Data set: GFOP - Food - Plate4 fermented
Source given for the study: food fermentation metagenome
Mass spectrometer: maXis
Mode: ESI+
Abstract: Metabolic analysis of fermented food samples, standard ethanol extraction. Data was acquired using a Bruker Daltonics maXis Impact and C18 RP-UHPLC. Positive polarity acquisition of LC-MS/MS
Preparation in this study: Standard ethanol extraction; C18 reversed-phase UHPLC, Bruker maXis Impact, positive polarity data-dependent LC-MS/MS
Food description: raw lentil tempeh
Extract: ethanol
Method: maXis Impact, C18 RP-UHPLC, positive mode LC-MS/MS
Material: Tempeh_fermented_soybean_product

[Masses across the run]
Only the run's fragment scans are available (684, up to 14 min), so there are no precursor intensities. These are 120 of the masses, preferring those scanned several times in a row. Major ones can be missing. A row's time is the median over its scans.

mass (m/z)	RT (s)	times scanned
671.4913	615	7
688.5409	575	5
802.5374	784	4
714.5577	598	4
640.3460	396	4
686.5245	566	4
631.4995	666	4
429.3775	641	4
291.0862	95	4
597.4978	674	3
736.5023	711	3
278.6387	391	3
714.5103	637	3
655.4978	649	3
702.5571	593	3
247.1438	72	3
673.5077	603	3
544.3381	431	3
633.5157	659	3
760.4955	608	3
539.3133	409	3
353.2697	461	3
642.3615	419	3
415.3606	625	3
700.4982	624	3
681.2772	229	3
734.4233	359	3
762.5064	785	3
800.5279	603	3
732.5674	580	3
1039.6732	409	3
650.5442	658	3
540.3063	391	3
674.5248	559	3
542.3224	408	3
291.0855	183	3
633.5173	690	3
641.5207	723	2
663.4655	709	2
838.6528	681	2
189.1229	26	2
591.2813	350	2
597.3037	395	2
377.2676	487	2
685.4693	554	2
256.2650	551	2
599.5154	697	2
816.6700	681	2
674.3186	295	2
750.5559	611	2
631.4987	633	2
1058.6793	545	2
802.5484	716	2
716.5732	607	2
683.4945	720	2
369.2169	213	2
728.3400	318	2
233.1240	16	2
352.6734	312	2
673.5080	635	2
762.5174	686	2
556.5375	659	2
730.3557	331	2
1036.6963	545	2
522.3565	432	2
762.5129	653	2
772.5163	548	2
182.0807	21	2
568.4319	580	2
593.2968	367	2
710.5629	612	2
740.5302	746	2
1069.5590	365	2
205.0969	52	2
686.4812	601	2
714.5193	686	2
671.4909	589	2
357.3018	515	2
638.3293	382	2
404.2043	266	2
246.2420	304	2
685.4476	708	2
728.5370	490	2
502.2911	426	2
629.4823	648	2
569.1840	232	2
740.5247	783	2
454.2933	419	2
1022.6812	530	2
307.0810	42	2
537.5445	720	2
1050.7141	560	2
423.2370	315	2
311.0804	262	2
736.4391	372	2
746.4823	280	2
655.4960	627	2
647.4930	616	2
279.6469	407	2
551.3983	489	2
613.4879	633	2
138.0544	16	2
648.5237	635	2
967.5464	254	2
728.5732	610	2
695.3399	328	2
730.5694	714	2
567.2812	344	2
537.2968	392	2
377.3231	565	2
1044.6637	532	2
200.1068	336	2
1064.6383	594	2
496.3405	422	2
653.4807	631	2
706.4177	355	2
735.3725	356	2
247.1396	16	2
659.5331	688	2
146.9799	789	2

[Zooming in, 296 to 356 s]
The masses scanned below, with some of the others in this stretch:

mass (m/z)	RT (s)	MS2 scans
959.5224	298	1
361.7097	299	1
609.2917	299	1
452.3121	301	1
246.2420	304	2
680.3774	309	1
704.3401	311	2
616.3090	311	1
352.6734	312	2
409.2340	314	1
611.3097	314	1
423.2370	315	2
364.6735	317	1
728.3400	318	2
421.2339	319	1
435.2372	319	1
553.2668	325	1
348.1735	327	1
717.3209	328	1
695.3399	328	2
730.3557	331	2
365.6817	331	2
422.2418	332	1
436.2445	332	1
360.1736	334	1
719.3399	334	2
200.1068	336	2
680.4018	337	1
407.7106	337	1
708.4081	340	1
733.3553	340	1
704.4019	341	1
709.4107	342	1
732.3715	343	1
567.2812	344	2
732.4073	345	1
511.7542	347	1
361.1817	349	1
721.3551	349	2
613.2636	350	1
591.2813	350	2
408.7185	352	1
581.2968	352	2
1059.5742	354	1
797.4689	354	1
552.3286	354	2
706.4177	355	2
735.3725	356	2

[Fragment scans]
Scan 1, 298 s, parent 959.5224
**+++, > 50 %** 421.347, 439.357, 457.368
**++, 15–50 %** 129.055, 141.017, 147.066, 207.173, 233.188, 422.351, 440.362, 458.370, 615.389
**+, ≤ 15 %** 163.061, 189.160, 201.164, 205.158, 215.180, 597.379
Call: Tentatively CC1OC(OC2C(OC3C(OC4CCC5(C)C(CCC6(C)C5CC=C5C7CC(C)(CO)CC(O)C7(C)CCC56C)C4(C)CO)OC(C(=O)O)C(O)C3O)OC(CO)C(O)C2O)C(O)C(O)C1O or a related isomer (C48H78O19, [M+H]+).
Chance of each structure for C48H78O19 [M+H]+:
CC1OC(OC2C(OC3C(OC4CCC5(C)C(CCC6(C)C5CC=C5C7CC(C)(CO)CC(O)C7(C)CCC56C)C4(C)CO)OC(C(=O)O)C(O)C3O)OC(CO)C(O)C2O)C(O)C(O)C1O (0.26)
soyasaponin A3, CC1OC(OC2C(OC3C(OC4CCC5(C)C(CCC6(C)C5CC=C5C7CC(C)(C)C(O)C(O)C7(C)CCC56C)C4(C)CO)OC(C(=O)O)C(O)C3O)OC(CO)C(O)C2O)C(O)C(O)C1O (0.11)
CC1OC(OC2C(OC3C(OC4CCC5(C)C(CCC6(C)C5CC=C5C7CC(C)(CO)C(C)C(O)C7(C)CCC56C)C4CO)OC(C(=O)O)C(O)C3O)OC(CO)C(O)C2O)C(O)C(O)C1O (0.05)
something else (0.58)
Fragment ions:
129.055 C6H9O3+
141.017 C6H5O4+
147.066 C6H11O4+
163.061 C6H11O5+
201.164 C15H21+
205.158 C14H21O+
207.173 C14H23O+
215.180 C16H23+
233.188 C16H25O+
439.357 C30H47O2+
457.368 C30H49O3+

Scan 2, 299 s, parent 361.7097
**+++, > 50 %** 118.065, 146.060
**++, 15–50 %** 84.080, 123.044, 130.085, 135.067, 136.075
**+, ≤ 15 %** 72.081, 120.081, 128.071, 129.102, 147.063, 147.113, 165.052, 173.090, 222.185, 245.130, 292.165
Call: By mass alone: 84.080 C5H10N+, 72.081 C4H10N+. Often a marker: 84.080 (lysine or pipecolate immonium); isomers are possible. No confident formula. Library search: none.

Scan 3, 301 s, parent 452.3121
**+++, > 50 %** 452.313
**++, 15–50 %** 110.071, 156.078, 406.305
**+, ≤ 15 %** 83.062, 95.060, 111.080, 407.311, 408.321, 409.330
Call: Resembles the [M+H]+ spectrum of FA 18:2 amide of histidine (m/z 418.3064); the precursor differs by +H2O2. That gives C24H41N3O5 ([M+H]+). The link is tentative.
Fragment ions:
83.062 C4H7N2+
95.060 C5H7N2+
110.071 C5H8N3+
111.080 C7H11O+
406.305 C23H40N3O3+ (loss of CH2O2)
452.313 C24H42N3O5+ precursor

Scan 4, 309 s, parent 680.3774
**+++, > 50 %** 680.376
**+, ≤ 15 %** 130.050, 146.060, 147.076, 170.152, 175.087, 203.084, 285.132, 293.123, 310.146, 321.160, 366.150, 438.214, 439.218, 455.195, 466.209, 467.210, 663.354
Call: Mass differences fit NH3 to 663.354. Ranked ion formulas (unconfirmed): C34H54N3O11+, score 0.30; C37H55NNaO9+, score 0.10. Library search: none.

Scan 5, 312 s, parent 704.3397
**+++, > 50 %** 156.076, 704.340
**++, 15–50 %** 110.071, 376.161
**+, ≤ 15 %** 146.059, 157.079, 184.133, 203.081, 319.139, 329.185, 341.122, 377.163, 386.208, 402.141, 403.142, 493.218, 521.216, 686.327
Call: Ranked ion formulas (unconfirmed): C33H55NO13P+, score 0.46. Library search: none.

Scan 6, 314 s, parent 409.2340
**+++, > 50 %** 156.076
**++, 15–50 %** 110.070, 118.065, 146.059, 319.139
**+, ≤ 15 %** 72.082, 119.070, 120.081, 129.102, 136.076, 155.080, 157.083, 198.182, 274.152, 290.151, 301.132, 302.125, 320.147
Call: By mass alone: 72.082 C4H10N+. No confident formula. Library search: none.

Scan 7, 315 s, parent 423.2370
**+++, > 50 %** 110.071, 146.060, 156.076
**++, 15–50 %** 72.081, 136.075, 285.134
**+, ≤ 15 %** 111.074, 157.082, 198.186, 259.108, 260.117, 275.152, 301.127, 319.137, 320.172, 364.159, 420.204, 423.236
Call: Mass differences fit C3H9N to 364.159. By mass alone: 72.081 C4H10N+. No confident formula. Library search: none.

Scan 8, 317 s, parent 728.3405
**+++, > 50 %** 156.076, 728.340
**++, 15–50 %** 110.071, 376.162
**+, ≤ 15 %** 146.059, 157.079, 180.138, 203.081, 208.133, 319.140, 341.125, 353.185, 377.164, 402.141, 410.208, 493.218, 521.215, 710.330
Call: Ion formula probably C38H46N7O8+.
Fragment ions:
110.071 C5H8N3+
146.059 C9H8NO+
156.076 C6H10N3O2+
203.081 C11H11N2O2+
728.340 C38H46N7O8+ precursor

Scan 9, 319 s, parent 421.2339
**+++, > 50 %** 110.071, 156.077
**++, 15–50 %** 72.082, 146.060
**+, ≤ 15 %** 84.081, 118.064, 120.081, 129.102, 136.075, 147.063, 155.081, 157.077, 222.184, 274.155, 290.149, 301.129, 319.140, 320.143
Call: By mass alone: 84.081 C5H10N+, 72.082 C4H10N+. Ranked ion formulas (unconfirmed): C22H33N2O6+, score 0.11. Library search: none.

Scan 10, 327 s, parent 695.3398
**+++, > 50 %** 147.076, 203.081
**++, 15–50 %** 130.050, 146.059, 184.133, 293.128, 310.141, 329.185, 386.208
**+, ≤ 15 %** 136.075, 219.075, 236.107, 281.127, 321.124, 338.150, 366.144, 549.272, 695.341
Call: No confident formula. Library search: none.

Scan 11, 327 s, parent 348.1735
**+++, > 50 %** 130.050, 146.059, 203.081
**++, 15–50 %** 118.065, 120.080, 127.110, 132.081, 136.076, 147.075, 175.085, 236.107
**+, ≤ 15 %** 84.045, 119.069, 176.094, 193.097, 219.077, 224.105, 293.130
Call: Reads as calcium adduct ion (CaC16H33O3Cl+).

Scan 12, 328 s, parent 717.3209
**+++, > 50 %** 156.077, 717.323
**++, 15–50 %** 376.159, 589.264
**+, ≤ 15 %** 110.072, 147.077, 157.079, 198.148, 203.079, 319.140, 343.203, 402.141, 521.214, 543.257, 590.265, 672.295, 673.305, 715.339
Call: No confident formula. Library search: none.

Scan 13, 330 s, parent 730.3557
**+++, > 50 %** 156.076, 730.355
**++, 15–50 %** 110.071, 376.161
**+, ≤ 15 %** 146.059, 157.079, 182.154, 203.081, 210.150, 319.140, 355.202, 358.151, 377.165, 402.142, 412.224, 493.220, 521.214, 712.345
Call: Ranked ion formulas (unconfirmed): C35H57NO13P+, score 0.48; C37H52N3O12+, score 0.09. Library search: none.

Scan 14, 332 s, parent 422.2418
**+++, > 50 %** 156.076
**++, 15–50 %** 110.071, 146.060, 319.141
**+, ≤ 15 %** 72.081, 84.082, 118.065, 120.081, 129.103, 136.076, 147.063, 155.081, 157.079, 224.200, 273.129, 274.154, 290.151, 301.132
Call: By mass alone: 84.082 C5H10N+, 72.081 C4H10N+. No confident formula. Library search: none.

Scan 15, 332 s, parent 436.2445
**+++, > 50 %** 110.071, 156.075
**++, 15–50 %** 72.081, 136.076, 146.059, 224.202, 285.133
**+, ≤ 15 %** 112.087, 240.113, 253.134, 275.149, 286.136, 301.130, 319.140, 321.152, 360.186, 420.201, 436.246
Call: By mass alone: 72.081 C4H10N+. Ranked ion formulas (unconfirmed): C22H34N3O6+, score 0.11. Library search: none.

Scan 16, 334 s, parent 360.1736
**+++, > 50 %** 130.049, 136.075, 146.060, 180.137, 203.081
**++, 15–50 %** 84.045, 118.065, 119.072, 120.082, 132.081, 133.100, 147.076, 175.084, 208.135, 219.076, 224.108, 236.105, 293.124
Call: Likely metal adduct ion.

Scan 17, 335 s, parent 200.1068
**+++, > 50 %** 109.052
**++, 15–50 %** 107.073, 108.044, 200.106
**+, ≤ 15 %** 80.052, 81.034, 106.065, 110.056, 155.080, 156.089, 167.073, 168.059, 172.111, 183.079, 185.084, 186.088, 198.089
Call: Tentatively 3-(4-methylanilino)phenol, Cc1ccc(Nc2cccc(O)c2)cc1 or a related isomer (C13H13NO, [M+H]+). Likely class: Benzene and substituted derivatives.
Fragment ions:
106.065 C7H8N+ (loss of C6H6O)
108.044 C6H6NO+ (loss of C7H8)
200.106 C13H14NO+ precursor

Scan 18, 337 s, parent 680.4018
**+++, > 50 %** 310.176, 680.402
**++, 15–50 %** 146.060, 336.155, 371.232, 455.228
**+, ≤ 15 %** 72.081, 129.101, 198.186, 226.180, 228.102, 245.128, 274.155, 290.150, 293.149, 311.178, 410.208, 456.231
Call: By mass alone: 72.081 C4H10N+. No confident formula. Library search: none.

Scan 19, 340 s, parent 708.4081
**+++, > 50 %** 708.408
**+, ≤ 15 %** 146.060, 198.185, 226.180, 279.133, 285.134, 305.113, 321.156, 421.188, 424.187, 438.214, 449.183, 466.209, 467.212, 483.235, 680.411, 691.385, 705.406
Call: Ranked ion formulas (unconfirmed): C36H58N3O11+, score 0.23; C34H63NO12P+, score 0.10. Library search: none.

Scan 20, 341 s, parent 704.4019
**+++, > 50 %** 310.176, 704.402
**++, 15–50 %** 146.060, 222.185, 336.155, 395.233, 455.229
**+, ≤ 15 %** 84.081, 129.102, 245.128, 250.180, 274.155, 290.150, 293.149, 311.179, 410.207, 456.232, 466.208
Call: By mass alone: 84.081 C5H10N+. No confident formula. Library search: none.

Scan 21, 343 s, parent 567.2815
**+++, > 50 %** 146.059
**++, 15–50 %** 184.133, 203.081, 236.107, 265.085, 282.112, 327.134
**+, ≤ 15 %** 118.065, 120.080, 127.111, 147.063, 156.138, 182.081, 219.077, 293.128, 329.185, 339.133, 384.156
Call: Ion formula probably C30H39N4O7+.
Fragment ions:
118.065 C8H8N+
120.080 C8H10N+
127.111 C8H15O+
146.059 C9H8NO+
156.138 C9H18NO+
182.081 C9H12NO3+
184.133 C10H18NO2+
203.081 C11H11N2O2+
219.077 C11H11N2O3+
236.107 C16H14NO+
265.085 C17H13O3+
282.112 C17H16NO3+
293.128 C18H17N2O2+
384.156 C20H22N3O5+

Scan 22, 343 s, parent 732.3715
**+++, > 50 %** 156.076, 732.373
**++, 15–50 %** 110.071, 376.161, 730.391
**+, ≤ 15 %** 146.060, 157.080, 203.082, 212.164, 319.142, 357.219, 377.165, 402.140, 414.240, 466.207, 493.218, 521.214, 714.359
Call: Ranked ion formulas (unconfirmed): C37H54N3O12+, score 0.12. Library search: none.

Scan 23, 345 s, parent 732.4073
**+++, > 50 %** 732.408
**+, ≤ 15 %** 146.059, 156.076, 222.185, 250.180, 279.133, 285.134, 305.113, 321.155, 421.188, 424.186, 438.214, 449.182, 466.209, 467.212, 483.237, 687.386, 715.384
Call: Mass differences fit NH3 to 715.384. Ranked ion formulas (unconfirmed): C38H58N3O11+, score 0.17; C36H63NO12P+, score 0.13. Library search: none.

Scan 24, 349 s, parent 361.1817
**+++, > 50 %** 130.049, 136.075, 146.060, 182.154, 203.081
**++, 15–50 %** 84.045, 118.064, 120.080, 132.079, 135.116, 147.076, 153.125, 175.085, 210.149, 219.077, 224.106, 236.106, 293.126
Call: By mass alone: 84.045 C4H6NO+. Often a marker: 84.045 (glutamate or glutamine fragment); isomers are possible. No confident formula. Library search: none.

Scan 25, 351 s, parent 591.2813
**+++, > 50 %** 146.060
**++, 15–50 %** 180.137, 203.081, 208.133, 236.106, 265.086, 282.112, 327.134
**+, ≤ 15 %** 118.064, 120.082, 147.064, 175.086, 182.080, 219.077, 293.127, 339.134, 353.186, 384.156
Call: Ion formula probably C32H39N4O7+.
Fragment ions:
118.064 C8H8N+
120.082 C8H10N+
146.060 C9H8NO+
175.086 C10H11N2O+
180.137 C11H18NO+
182.080 C9H12NO3+
203.081 C11H11N2O2+
208.133 C12H18NO2+
219.077 C11H11N2O3+
236.106 C16H14NO+
265.086 C17H13O3+
282.112 C17H16NO3+

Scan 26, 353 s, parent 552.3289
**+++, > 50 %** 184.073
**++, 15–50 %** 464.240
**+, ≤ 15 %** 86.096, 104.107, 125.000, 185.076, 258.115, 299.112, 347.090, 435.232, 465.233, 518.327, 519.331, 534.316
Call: Likely formula C26H50NO9P ([M+H]+, ion C26H51NO9P+). Likely class: Glycerophospholipids.
Fragment ions:
104.107 C5H14NO+
125.000 C2H6O4P+
184.073 C5H15NO4P+
464.240 C21H39NO8P+ (loss of C5H12O)

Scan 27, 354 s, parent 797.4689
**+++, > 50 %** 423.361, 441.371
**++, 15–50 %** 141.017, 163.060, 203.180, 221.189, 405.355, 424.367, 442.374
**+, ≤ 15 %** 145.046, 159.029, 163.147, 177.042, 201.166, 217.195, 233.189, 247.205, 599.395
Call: Tentatively Soyasaponin III, CC1(C)CC(O)C2(C)CCC3(C)C(=CCC4C5(C)CCC(OC6OC(C(=O)O)C(O)C(O)C6OC6OC(CO)C(O)C(O)C6O)C(C)(CO)C5CCC43C)C2C1 or a related isomer (C42H68O14, [M+H]+). Likely class: Prenol lipids.
Fragment ions:
141.017 C6H5O4+
159.029 C6H7O5+
163.060 C6H11O5+
163.147 C12H19+
201.166 C15H21+
203.180 C15H23+
217.195 C16H25+
221.189 C15H25O+
233.189 C16H25O+
247.205 C17H27O+
423.361 C30H47O+
441.371 C30H49O2+

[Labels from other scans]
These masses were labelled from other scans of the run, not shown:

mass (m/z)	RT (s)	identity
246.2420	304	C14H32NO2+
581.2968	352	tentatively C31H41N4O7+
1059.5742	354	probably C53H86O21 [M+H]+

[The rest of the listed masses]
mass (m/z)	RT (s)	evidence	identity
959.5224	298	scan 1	tentatively CC1OC(OC2C(OC3C(OC4CCC5(C)C(CCC6(C)C5CC=C5C7CC(C)(CO)CC(O)C7(C)CCC56C)C4(C)CO)OC(C(=O)O)C(O)C3O)OC(CO)C(O)C2O)C(O)C(O)C1O or an isomer, C48H78O19 [M+H]+
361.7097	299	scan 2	unknown
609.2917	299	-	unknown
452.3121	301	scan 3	probably C24H41N3O5 [M+H]+
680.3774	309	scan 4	unknown
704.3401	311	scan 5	unknown
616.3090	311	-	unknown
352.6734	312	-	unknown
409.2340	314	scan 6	unknown
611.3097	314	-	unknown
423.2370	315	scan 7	unknown
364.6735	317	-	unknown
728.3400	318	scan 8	tentatively C38H46N7O8+
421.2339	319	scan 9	unknown
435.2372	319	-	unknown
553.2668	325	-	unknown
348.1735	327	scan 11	probably a calcium adduct ion
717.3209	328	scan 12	unknown
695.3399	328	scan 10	unknown
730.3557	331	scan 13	unknown
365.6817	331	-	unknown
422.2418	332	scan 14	unknown
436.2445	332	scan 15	unknown
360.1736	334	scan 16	probably a metal adduct ion
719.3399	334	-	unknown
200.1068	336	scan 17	tentatively 3-(4-methylanilino)phenol or an isomer, C13H13NO [M+H]+
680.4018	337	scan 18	unknown
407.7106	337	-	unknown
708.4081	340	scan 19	unknown
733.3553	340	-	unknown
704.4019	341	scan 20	unknown
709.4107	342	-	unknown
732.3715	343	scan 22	unknown
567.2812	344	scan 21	tentatively C30H39N4O7+
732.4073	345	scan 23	unknown
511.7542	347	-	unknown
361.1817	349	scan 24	unknown
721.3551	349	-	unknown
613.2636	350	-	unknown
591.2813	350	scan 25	tentatively C32H39N4O7+
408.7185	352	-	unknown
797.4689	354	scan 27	tentatively Soyasaponin III or an isomer, C42H68O14 [M+H]+
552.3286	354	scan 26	probably C26H50NO9P [M+H]+
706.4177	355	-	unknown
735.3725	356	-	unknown